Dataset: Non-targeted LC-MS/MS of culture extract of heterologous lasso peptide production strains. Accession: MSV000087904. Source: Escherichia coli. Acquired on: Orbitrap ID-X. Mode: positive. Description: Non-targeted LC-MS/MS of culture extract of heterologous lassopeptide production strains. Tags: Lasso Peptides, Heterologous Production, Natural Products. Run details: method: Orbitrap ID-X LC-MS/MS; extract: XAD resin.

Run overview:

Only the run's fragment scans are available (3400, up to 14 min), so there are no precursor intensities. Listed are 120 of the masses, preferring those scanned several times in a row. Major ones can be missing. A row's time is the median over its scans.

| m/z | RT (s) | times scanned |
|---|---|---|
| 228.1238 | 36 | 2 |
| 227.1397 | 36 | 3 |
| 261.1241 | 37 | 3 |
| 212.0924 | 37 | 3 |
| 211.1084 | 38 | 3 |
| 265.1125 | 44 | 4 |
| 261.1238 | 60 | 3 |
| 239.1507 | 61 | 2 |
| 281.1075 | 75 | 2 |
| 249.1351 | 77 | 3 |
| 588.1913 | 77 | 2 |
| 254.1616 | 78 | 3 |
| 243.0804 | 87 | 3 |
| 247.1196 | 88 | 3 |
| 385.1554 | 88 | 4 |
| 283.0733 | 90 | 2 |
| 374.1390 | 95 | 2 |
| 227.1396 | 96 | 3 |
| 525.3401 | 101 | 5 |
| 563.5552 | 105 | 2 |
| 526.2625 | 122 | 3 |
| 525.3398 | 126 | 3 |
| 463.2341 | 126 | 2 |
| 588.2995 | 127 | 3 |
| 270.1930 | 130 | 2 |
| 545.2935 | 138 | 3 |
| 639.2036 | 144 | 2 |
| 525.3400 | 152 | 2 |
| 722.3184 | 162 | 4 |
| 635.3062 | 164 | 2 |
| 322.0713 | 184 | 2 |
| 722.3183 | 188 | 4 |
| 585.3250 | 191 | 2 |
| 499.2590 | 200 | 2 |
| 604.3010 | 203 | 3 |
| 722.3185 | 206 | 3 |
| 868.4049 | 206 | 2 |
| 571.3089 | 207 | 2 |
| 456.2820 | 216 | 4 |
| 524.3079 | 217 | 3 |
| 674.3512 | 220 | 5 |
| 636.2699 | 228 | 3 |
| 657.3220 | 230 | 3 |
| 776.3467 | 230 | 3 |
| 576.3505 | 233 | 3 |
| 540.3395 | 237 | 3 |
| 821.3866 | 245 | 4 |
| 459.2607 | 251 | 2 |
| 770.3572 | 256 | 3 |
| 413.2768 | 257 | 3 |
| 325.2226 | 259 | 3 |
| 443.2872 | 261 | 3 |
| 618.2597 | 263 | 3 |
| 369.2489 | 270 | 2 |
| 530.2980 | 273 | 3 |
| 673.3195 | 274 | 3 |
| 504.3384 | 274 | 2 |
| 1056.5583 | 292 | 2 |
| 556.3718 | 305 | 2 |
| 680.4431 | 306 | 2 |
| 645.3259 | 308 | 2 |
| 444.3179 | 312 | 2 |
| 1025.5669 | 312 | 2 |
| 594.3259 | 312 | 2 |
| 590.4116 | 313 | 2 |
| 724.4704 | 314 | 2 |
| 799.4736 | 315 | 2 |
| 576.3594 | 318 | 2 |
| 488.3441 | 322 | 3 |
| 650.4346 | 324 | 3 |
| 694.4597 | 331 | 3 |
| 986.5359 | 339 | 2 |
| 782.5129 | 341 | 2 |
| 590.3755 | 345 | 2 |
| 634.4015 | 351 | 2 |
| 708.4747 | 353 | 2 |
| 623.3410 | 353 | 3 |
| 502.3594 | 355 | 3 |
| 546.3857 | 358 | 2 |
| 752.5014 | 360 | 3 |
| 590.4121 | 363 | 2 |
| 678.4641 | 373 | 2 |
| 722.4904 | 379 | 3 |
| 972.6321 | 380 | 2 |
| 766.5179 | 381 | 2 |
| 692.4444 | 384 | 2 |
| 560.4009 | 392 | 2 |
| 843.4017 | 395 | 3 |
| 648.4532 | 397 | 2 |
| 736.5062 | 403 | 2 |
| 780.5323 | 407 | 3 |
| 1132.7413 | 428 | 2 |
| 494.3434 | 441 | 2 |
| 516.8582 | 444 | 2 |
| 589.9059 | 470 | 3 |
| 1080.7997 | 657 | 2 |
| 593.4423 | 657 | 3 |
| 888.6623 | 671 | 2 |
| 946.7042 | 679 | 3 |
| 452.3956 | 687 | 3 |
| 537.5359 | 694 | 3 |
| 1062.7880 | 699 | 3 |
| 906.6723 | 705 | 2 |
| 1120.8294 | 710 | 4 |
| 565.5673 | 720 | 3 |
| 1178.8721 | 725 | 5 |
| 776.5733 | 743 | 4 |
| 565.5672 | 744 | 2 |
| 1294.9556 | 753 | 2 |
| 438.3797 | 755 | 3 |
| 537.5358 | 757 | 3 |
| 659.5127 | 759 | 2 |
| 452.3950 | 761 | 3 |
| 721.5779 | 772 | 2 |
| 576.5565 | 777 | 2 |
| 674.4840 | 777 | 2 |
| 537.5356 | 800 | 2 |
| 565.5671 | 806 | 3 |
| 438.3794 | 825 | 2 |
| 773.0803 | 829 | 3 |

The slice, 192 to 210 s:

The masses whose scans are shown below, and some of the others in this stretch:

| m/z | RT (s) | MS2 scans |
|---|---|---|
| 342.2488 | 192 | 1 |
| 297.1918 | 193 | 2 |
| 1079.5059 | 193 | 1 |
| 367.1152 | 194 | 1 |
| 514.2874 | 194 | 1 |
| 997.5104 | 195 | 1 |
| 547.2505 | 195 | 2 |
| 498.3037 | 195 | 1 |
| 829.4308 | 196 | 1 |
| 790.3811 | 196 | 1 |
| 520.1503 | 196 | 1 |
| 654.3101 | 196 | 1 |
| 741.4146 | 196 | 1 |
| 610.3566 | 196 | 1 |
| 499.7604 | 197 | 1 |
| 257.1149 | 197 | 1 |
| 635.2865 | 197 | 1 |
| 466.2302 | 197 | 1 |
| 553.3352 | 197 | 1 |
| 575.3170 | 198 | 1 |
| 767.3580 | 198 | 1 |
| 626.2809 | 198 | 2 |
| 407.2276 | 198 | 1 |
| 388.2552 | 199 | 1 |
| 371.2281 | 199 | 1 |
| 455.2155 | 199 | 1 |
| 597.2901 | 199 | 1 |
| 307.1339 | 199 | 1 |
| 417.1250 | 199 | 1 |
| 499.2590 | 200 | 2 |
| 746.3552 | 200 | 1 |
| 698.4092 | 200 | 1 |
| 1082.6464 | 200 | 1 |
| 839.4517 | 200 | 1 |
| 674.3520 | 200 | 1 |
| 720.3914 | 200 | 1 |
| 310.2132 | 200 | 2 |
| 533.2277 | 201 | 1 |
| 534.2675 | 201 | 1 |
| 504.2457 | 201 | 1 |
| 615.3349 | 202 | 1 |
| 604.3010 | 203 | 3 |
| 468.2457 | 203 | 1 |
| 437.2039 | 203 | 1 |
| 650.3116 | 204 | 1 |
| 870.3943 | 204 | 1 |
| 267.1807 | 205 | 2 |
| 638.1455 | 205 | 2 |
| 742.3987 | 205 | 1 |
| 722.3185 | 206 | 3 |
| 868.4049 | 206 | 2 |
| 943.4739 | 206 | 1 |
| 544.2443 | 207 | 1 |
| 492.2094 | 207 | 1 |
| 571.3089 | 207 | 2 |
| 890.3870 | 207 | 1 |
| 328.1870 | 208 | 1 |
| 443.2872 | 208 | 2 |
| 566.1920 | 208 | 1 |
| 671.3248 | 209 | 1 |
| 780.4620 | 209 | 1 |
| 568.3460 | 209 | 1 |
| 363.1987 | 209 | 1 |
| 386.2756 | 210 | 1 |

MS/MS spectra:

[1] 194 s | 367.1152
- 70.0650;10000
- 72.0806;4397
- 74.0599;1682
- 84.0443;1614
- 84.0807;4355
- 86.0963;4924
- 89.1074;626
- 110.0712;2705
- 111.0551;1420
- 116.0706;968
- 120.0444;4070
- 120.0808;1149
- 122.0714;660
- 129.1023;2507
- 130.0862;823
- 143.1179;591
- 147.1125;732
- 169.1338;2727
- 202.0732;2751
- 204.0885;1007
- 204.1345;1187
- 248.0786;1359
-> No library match. Ranked ion formulas (unconfirmed): C16H19N2O8+, score 0.74; C17H15N6O4+, score 0.12. Top candidate: [M+H]+ of C16H18N2O8. Under C16H19N2O8+: fragment formulas: 130.0862 C6H12NO2+, 129.1023 C6H13N2O+, 120.0808 C8H10N+, 120.0444 C7H6NO+, 116.0706 C5H10NO2+, 111.0551 C5H7N2O+, 89.1074 C4H13N2+, 86.0963 C5H12N+, 84.0807 C5H10N+, 84.0443 C4H6NO+, 74.0599 C3H8NO+, 72.0806 C4H10N+, 70.0650 C4H8N+.

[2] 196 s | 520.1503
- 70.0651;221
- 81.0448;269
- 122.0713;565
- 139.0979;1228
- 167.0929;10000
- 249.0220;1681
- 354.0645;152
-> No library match. Ranked ion formulas (unconfirmed): C22H26N5O8S+, score 0.15. Small ions: 167.0929 C7H11N4O+, 139.0979 C6H11N4+, 122.0713 C6H8N3+.

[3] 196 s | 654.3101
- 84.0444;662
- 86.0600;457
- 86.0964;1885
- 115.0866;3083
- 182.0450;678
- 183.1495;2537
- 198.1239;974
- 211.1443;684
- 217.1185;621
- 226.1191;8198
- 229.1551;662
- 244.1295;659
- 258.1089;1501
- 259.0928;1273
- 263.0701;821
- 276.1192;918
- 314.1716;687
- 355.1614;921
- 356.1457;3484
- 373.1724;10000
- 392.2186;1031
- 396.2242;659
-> C28H44N7O11+; most likely C28H43N7O11 as [M+H]+. No structure assigned. Likely class: Polypeptides.
Peak assignments:
  84.0444: C4H6NO+
  86.0600: C4H8NO+
  86.0964: C5H12N+
  115.0866: C5H11N2O+
  182.0450: C8H8NO4+
  183.1495: C10H19N2O+
  198.1239: C9H16N3O2+
  211.1443: C11H19N2O2+
  217.1185: C9H17N2O4+
  226.1191: C10H16N3O3+
  229.1551: C11H21N2O3+
  244.1295: C10H18N3O4+
  263.0701: C17H11O3+
  276.1192: C10H18N3O6+
  373.1724: C15H25N4O7+
  392.2186: C20H30N3O5+

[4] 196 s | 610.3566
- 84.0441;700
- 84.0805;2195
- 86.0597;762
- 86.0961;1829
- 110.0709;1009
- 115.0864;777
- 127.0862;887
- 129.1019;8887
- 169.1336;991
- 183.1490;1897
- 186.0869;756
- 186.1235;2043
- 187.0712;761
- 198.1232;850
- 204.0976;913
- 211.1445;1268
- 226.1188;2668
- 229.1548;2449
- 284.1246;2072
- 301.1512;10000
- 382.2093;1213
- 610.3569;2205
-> C28H48N7O8+; most likely C28H47N7O8 as [M+H]+. No structure assigned. A better scan would help confirm this.
Peak assignments:
  84.0441: C4H6NO+
  84.0805: C5H10N+
  86.0597: C4H8NO+
  86.0961: C5H12N+
  110.0709: C5H8N3+
  115.0864: C5H11N2O+
  127.0862: C6H11N2O+
  129.1019: C6H13N2O+
  169.1336: C9H17N2O+
  183.1490: C10H19N2O+
  186.0869: C7H12N3O3+
  186.1235: C8H16N3O2+
  187.0712: C7H11N2O4+
  198.1232: C9H16N3O2+
  204.0976: C7H14N3O4+
  211.1445: C11H19N2O2+
  226.1188: C10H16N3O3+
  229.1548: C11H21N2O3+
  301.1512: C12H21N4O5+
  382.2093: C17H28N5O5+
  610.3569: precursor

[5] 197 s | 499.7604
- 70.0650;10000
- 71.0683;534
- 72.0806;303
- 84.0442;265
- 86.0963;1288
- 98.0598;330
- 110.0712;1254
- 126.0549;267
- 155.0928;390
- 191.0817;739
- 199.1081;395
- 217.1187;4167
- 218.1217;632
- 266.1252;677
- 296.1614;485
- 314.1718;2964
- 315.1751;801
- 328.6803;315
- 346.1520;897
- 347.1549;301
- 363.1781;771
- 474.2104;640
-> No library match. No formula scored well. Small ions: 110.0712 C5H8N3+, 86.0963 C5H12N+, 70.0650 C4H8N+.

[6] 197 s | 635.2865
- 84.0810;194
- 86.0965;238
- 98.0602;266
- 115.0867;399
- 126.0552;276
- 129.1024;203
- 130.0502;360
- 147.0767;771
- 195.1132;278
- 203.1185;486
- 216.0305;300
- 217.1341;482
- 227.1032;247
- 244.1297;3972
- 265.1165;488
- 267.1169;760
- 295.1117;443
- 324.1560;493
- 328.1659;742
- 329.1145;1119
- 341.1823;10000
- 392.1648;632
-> Ion formula probably C29H43N6O8S+. A better scan would help confirm this.
Peak assignments:
  147.0767: C5H11N2O3+
  203.1185: C12H15N2O+
  217.1341: C13H17N2O+
  244.1297: C10H18N3O4+
  324.1560: C15H22N3O5+
  341.1823: C15H25N4O5+

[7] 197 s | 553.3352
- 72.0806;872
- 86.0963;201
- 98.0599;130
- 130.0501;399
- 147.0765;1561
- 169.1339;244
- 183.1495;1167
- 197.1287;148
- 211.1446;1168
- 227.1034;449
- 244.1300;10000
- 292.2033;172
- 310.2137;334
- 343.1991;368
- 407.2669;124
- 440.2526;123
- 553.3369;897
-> [M+H]+ of C26H44N6O7; a weak lead is CC(C)CC(N)C(=O)N1CCCC1C(=O)NC(C(=O)N1CCCC1C(=O)NC(CCC(N)=O)C(=O)O)C(C)C or something close to it.
Peak assignments:
  72.0806: C4H10N+
  147.0765: C5H11N2O3+
  183.1495: C10H19N2O+
  211.1446: C11H19N2O2+
  244.1300: C10H18N3O4+
  553.3369: precursor

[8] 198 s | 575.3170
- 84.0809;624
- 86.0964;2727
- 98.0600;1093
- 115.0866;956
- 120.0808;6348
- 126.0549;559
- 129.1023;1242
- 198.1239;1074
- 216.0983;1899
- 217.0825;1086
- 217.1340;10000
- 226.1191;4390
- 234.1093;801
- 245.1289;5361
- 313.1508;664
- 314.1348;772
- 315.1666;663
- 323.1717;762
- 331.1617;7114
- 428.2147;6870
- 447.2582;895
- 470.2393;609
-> Elutes with scan 7, and the two masses fit one molecule, C26H44N6O7, as [M+H]+ there and [M+Na]+ here. The ion is then C26H44N6NaO7+.
Ranked candidates for C26H44N6O7 [M+Na]+:
  CC(C)CC(N)C(=O)N1CCCC1C(=O)NC(C(=O)N1CCCC1C(=O)NC(CCC(N)=O)C(=O)O)C(C)C: 15%
  none of these: 85%
Peak assignments:
  84.0809: C5H10N+
  86.0964: C5H12N+
  98.0600: C5H8NO+
  115.0866: C5H11N2O+
  120.0808: C8H10N+
  126.0549: C6H8NO2+
  129.1023: C6H13N2O+
  198.1239: C9H16N3O2+
  216.0983: C8H14N3O4+
  217.1340: C13H17N2O+
  226.1191: C10H16N3O3+
  245.1289: C14H17N2O2+
  313.1508: C13H21N4O5+
  314.1348: C13H20N3O6+
  315.1666: C13H23N4O5+
  323.1717: C15H23N4O4+

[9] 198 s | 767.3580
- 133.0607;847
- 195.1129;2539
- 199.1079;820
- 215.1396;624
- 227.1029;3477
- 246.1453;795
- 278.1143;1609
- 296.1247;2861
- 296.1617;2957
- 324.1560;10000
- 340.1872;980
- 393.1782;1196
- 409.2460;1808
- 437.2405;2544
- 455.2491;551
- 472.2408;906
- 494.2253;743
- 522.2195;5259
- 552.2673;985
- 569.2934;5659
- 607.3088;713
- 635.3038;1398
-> C33H51N8O13+; most likely C33H50N8O13 as [M+H]+. No structure assigned. Likely class: Polypeptides.
Peak assignments:
  133.0607: C4H9N2O3+
  195.1129: C10H15N2O2+
  199.1079: C9H15N2O3+
  215.1396: C10H19N2O3+
  227.1029: C10H15N2O4+
  635.3038: C29H43N6O10+ (C4H8N2O3 lost)

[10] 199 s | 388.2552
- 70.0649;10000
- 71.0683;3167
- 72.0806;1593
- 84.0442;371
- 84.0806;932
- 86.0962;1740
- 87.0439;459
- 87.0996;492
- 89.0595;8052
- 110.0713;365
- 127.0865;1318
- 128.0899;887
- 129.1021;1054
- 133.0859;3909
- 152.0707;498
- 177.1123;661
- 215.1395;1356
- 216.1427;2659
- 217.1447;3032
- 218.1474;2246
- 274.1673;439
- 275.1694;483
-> The ion is C16H38NO9+. Likely class: Organooxygen compounds. A better scan would help confirm this.
Peak assignments:
  87.0439: C4H7O2+
  89.0595: C4H9O2+
  152.0707: C8H10NO2+
  177.1123: C8H17O4+

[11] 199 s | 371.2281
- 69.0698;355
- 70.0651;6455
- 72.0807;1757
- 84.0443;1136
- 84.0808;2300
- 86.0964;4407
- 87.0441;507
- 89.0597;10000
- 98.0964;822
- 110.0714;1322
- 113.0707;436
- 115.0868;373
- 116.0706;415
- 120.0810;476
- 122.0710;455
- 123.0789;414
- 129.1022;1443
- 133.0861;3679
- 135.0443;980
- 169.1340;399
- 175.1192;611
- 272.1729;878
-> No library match. No formula scored well. Small ions: 129.1022 C6H13N2O+, 110.0714 C5H8N3+, 98.0964 C6H12N+, 89.0597 C4H9O2+, 87.0441 C4H7O2+, 86.0964 C5H12N+, 84.0808 C5H10N+, 84.0443 C4H6NO+, 72.0807 C4H10N+, 70.0651 C4H8N+.

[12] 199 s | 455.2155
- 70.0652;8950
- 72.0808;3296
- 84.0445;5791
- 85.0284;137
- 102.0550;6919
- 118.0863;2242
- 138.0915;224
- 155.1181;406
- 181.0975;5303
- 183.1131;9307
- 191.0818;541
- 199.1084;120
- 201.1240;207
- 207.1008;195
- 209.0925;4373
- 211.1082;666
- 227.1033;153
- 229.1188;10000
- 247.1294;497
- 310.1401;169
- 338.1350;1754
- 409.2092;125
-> C20H31N4O8+; most likely C20H30N4O8 as [M+H]+. No structure assigned. Likely class: Polypeptides.
Ranked candidates for C20H32N4O9 [M+H-H2O]+:
  CC(C)C(NC(=O)C(CCC(=O)O)NC(=O)C1CCCN1C(=O)C(N)CCC(=O)O)C(=O)O (in silico): 10%
  none of these: 90%
Peak assignments:
  70.0652: C4H8N+
  72.0808: C4H10N+
  84.0445: C4H6NO+
  102.0550: C4H8NO2+
  118.0863: C5H12NO2+
  155.1181: C8H15N2O+
  181.0975: C9H13N2O2+
  183.1131: C9H15N2O2+
  191.0818: C10H11N2O2+
  209.0925: C10H13N2O3+
  211.1082: C10H15N2O3+
  229.1188: C10H17N2O4+
  247.1294: C10H19N2O5+
  338.1350: C15H20N3O6+ (C5H11NO2 lost)

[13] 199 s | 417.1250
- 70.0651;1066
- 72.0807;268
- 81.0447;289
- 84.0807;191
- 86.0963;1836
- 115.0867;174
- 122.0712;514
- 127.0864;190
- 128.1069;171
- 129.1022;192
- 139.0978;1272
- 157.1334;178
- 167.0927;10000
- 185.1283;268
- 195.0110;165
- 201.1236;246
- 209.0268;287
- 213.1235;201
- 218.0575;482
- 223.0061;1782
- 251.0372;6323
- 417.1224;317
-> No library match. No formula scored well. Small ions: 167.0927 C7H11N4O+, 139.0978 C6H11N4+, 122.0712 C6H8N3+, 86.0963 C5H12N+, 70.0651 C4H8N+.

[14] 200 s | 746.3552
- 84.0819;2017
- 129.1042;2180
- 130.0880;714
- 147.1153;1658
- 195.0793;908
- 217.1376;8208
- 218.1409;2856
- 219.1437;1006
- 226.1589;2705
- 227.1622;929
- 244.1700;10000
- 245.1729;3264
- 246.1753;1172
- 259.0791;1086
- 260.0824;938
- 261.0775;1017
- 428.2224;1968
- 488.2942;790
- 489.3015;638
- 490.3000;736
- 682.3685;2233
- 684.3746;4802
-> C35H52N7O9S+; most likely C35H51N7O9S as [M+H]+. No structure assigned.
Ranked candidates for C35H51N7O9S [M+H]+:
  CS(=O)CCC(NC(=O)C1CCC(=O)N1)C(=O)N1CCCC1C(=O)NC(Cc1ccccc1)C(=O)N1CCCC1C(=O)NC(CCCCN)C(=O)O (in silico): 20%
  none of these: 80%
Peak assignments:
  195.0793: C6H15N2O3S+
  217.1376: C10H21N2OS+
  226.1589: C16H20N+
  244.1700: C16H22NO+
  488.2942: C27H42N3O3S+
  682.3685: C35H50N6O8+•
  684.3746: C34H50N7O8+ (CH2OS lost)

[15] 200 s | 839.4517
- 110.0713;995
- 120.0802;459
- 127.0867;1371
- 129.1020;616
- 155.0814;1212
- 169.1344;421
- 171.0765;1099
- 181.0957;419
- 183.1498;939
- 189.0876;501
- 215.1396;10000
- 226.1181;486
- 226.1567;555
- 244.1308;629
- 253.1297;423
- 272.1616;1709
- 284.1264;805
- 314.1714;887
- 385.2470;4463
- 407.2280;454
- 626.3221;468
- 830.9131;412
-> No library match. No formula scored well. Small ions: 171.0765 C7H11N2O3+, 155.0814 C7H11N2O2+, 127.0867 C6H11N2O+, 110.0713 C5H8N3+.

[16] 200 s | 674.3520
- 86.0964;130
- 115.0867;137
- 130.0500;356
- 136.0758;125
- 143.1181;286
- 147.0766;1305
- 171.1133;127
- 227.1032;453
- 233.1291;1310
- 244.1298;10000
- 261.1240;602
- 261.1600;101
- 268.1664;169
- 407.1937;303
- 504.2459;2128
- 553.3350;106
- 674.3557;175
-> [M+H]+ of C32H47N7O9; a weak lead is CC(N)C(=O)NC(C(=O)N1CCCC1C(=O)NC(Cc1ccc(O)cc1)C(=O)N1CCCC1C(=O)NC(CCC(N)=O)C(=O)O)C(C)C or something close to it.
Peak assignments:
  147.0766: C5H11N2O3+
  233.1291: C13H17N2O2+
  261.1240: C14H17N2O3+
  504.2459: C24H34N5O7+ (C8H14N2O2 lost)
  674.3557: precursor

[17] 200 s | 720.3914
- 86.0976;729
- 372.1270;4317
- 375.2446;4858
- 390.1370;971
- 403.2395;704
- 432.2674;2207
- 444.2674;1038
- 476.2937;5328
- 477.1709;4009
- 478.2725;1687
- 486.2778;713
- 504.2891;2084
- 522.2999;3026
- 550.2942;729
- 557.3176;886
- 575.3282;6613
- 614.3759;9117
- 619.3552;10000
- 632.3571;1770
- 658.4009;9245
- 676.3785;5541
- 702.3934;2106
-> C32H55N7NaO10+; most likely C32H55N7O10 as [M+Na]+. No structure assigned. Likely class: Polypeptides. A better scan would help confirm this.
Peak assignments:
  375.2446: C25H31N2O+
  477.1709: C18H26N6NaO8+
  632.3571: C25H51N7NaO10+ (C7H4 lost)
  676.3785: C31H53N6NaO9+•

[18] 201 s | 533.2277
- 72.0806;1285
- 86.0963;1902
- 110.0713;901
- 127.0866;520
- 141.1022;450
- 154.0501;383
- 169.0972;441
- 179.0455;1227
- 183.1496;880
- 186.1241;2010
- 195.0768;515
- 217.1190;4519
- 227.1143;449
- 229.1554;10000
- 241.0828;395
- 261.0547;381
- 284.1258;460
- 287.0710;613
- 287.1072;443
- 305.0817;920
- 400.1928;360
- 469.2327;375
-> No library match. No formula scored well. Small ions: 127.0866 C6H11N2O+, 110.0713 C5H8N3+, 86.0963 C5H12N+, 72.0806 C4H10N+.

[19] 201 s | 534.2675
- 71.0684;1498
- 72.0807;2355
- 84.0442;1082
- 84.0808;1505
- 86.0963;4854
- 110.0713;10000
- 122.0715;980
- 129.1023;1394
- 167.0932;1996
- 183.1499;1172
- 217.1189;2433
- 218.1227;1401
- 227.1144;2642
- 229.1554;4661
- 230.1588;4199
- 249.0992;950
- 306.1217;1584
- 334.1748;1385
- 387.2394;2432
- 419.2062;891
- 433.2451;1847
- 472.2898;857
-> C24H36N7O7+; most likely C24H35N7O7 as [M+H]+. No structure assigned. A better scan would help confirm this.
Peak assignments:
  72.0807: C4H10N+
  84.0442: C4H6NO+
  84.0808: C5H10N+
  86.0963: C5H12N+
  110.0713: C5H8N3+
  122.0715: C6H8N3+
  129.1023: C6H13N2O+
  167.0932: C7H11N4O+
  183.1499: C10H19N2O+
  227.1144: C9H15N4O3+
  229.1554: C11H21N2O3+
  249.0992: C11H13N4O3+
  306.1217: C15H18N2O5+•
  433.2451: C22H33N4O5+ (C2H3N3O2 lost)

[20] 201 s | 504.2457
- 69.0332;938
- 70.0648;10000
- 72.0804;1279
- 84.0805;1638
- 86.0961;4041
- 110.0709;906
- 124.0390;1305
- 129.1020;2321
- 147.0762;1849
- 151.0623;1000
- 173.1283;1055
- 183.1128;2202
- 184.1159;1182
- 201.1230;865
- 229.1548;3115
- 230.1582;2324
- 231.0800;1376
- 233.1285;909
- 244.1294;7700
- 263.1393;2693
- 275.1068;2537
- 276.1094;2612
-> Ion formula probably C24H34N5O7+.
Peak assignments:
  69.0332: C4H5O+
  70.0648: C4H8N+
  72.0804: C4H10N+
  84.0805: C5H10N+
  86.0961: C5H12N+
  110.0709: C5H8N3+
  124.0390: C6H6NO2+
  129.1020: C6H13N2O+
  147.0762: C5H11N2O3+
  151.0623: C6H7N4O+
  173.1283: C8H17N2O2+
  183.1128: C9H15N2O2+
  201.1230: C9H17N2O3+
  229.1548: C11H21N2O3+
  231.0800: C17H11O+
  233.1285: C13H17N2O2+
  244.1294: C10H18N3O4+
  263.1393: C14H19N2O3+
  275.1068: C19H15O2+
  276.1094: C12H14N5O3+

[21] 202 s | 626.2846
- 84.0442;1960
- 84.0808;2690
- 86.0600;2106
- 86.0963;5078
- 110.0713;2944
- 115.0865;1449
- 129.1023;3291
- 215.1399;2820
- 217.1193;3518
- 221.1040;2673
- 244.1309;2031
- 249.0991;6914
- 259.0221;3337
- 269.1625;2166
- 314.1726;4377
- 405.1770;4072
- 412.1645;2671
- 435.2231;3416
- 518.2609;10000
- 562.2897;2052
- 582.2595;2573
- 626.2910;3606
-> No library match. No formula scored well. Small ions: 129.1023 C6H13N2O+, 115.0865 C5H11N2O+, 110.0713 C5H8N3+, 86.0963 C5H12N+, 86.0600 C4H8NO+, 84.0808 C5H10N+, 84.0442 C4H6NO+.

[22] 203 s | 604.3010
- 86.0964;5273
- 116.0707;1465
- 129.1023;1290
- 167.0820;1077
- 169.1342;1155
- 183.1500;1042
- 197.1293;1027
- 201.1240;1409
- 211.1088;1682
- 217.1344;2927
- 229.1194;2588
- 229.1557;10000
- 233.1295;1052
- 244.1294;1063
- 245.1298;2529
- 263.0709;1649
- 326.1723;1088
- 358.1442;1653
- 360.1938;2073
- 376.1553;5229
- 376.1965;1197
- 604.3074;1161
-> [M+H]+ of C29H41N5O9; a weak lead is beta-casochemotide-1, CC(C)C(NC(=O)C1CCCN1C(=O)C(N)Cc1ccc(O)cc1)C(=O)NC(CCC(=O)O)C(=O)N1CCCC1C(=O)O or something close to it. A better scan would help confirm this.
Peak assignments:
  86.0964: C5H12N+
  116.0707: C5H10NO2+
  129.1023: C6H13N2O+
  167.0820: C8H11N2O2+
  169.1342: C9H17N2O+
  183.1500: C10H19N2O+
  197.1293: C10H17N2O2+
  201.1240: C9H17N2O3+
  217.1344: C13H17N2O+
  229.1194: C10H17N2O4+
  229.1557: C11H21N2O3+
  233.1295: C13H17N2O2+
  244.1294: C10H18N3O4+
  263.0709: C17H11O3+
  326.1723: C15H24N3O5+

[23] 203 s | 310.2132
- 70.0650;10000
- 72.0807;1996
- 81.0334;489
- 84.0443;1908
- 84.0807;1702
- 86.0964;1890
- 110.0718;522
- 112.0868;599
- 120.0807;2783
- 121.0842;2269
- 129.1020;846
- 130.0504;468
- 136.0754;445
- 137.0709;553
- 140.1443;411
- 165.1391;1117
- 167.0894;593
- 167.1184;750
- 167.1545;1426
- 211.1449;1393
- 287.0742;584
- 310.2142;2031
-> Ion formula probably C16H28N3O3+.
Peak assignments:
  70.0650: C4H8N+
  72.0807: C4H10N+
  81.0334: C5H5O+
  84.0443: C4H6NO+
  84.0807: C5H10N+
  86.0964: C5H12N+
  110.0718: C5H8N3+
  112.0868: C5H10N3+ (C11H18O3 lost)
  120.0807: C8H10N+ (C8H18N2O3 lost)
  129.1020: C6H13N2O+ (C10H15NO2 lost)
  130.0504: C5H8NO3+ (C11H20N2 lost)
  136.0754: C8H10NO+ (C8H18N2O2 lost)
  137.0709: C7H9N2O+ (C9H19NO2 lost)
  140.1443: C9H18N+ (C7H10N2O3 lost)
  165.1391: C10H17N2+ (C6H11NO3 lost)
  167.1184: C9H15N2O+ (C7H13NO2 lost)
  167.1545: C10H19N2+ (C6H9NO3 lost)
  211.1449: C11H19N2O2+ (C5H9NO lost)
  310.2142: precursor

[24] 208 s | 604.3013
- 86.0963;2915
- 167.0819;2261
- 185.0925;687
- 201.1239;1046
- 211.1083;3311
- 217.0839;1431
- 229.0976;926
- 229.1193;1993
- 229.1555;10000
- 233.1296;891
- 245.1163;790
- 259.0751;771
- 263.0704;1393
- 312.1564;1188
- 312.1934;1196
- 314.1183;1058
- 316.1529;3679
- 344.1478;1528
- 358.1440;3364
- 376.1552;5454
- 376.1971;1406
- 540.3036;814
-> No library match. No formula scored well. Small ions: 167.0819 C8H11N2O2+, 86.0963 C5H12N+.

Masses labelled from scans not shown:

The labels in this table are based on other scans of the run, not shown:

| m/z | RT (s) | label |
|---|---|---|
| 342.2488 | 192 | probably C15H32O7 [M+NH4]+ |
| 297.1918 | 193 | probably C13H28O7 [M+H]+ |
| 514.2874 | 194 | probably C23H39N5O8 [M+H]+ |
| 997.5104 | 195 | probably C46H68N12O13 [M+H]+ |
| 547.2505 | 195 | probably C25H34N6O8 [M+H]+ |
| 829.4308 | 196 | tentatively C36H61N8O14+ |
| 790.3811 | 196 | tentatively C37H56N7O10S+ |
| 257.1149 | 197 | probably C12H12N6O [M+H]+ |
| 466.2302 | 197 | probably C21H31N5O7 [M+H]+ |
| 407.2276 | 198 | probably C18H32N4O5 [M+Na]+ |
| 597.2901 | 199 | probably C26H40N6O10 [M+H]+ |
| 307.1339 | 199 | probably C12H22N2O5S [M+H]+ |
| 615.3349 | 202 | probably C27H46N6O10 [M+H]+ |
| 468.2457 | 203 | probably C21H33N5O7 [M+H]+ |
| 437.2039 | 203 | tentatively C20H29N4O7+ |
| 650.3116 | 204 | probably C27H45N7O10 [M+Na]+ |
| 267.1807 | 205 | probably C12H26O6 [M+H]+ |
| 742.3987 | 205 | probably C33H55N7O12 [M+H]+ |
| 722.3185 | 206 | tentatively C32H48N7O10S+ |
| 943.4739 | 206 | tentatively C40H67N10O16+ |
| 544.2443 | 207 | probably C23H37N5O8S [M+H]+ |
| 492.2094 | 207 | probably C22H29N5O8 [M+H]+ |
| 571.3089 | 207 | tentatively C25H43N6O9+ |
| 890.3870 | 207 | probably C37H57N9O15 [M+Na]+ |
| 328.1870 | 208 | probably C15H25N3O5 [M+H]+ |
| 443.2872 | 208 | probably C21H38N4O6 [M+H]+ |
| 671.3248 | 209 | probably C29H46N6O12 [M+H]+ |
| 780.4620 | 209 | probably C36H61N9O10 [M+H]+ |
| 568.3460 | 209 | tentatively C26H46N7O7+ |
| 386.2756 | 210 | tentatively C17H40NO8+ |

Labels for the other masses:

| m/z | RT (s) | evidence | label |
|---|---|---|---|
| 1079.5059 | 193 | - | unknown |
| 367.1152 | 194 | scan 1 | unknown |
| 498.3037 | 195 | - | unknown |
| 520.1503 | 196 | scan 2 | unknown |
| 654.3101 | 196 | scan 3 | probably C28H43N7O11 [M+H]+ |
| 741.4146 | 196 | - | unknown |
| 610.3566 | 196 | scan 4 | probably C28H47N7O8 [M+H]+ |
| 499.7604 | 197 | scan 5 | unknown |
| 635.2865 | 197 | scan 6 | tentatively C29H43N6O8S+ |
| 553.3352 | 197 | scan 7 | tentatively CC(C)CC(N)C(=O)N1CCCC1C(=O)NC(C(=O)N1CCCC1C(=O)NC(CCC(N)=O)C(=O)O)C(C)C or an isomer, C26H44N6O7 [M+H]+ |
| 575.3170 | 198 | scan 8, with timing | probably [M+Na]+ of the molecule that gives 553.3352 (C26H44N6O7) |
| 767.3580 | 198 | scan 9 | probably C33H50N8O13 [M+H]+ |
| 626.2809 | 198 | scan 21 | unknown |
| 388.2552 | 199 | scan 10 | probably C16H38NO9+ |
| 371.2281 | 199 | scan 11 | unknown |
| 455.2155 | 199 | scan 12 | probably C20H30N4O8 [M+H]+ |
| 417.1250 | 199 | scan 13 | unknown |
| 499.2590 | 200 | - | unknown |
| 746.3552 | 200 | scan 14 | probably C35H51N7O9S [M+H]+ |
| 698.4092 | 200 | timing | probably [M+H]+ of the molecule that gives 720.3914 (C32H55N7O10) |
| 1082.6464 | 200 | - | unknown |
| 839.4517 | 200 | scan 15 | unknown |
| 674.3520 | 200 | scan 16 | tentatively CC(N)C(=O)NC(C(=O)N1CCCC1C(=O)NC(Cc1ccc(O)cc1)C(=O)N1CCCC1C(=O)NC(CCC(N)=O)C(=O)O)C(C)C or an isomer, C32H47N7O9 [M+H]+ |
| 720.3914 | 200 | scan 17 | probably C32H55N7O10 [M+Na]+ |
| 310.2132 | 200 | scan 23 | tentatively C16H28N3O3+ |
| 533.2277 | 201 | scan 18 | unknown |
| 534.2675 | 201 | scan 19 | probably C24H35N7O7 [M+H]+ |
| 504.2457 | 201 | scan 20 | tentatively C24H34N5O7+ |
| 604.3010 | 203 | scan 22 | tentatively beta-casochemotide-1 or an isomer, C29H41N5O9 [M+H]+ |
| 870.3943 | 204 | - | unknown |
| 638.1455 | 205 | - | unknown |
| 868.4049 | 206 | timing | probably [M+H]+ of the molecule that gives 890.3870 (C37H57N9O15) |
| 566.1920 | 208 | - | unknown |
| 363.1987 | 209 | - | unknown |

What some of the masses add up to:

- At 197 s, 2 masses probably come from one molecule, tentatively CC(C)CC(N)C(=O)N1CCCC1C(=O)NC(C(=O)N1CCCC1C(=O)NC(CCC(N)=O)C(=O)O)C(C)C or an isomer (C26H44N6O7): 553.3352 [M+H]+ and 575.3170 [M+Na]+.
- At 200 s, 2 masses probably come from one molecule, C32H55N7O10: 720.3914 [M+Na]+ and 698.4092 [M+H]+.
- At 207 s, 2 masses probably come from one molecule, C37H57N9O15: 890.3870 [M+Na]+ and 868.4049 [M+H]+.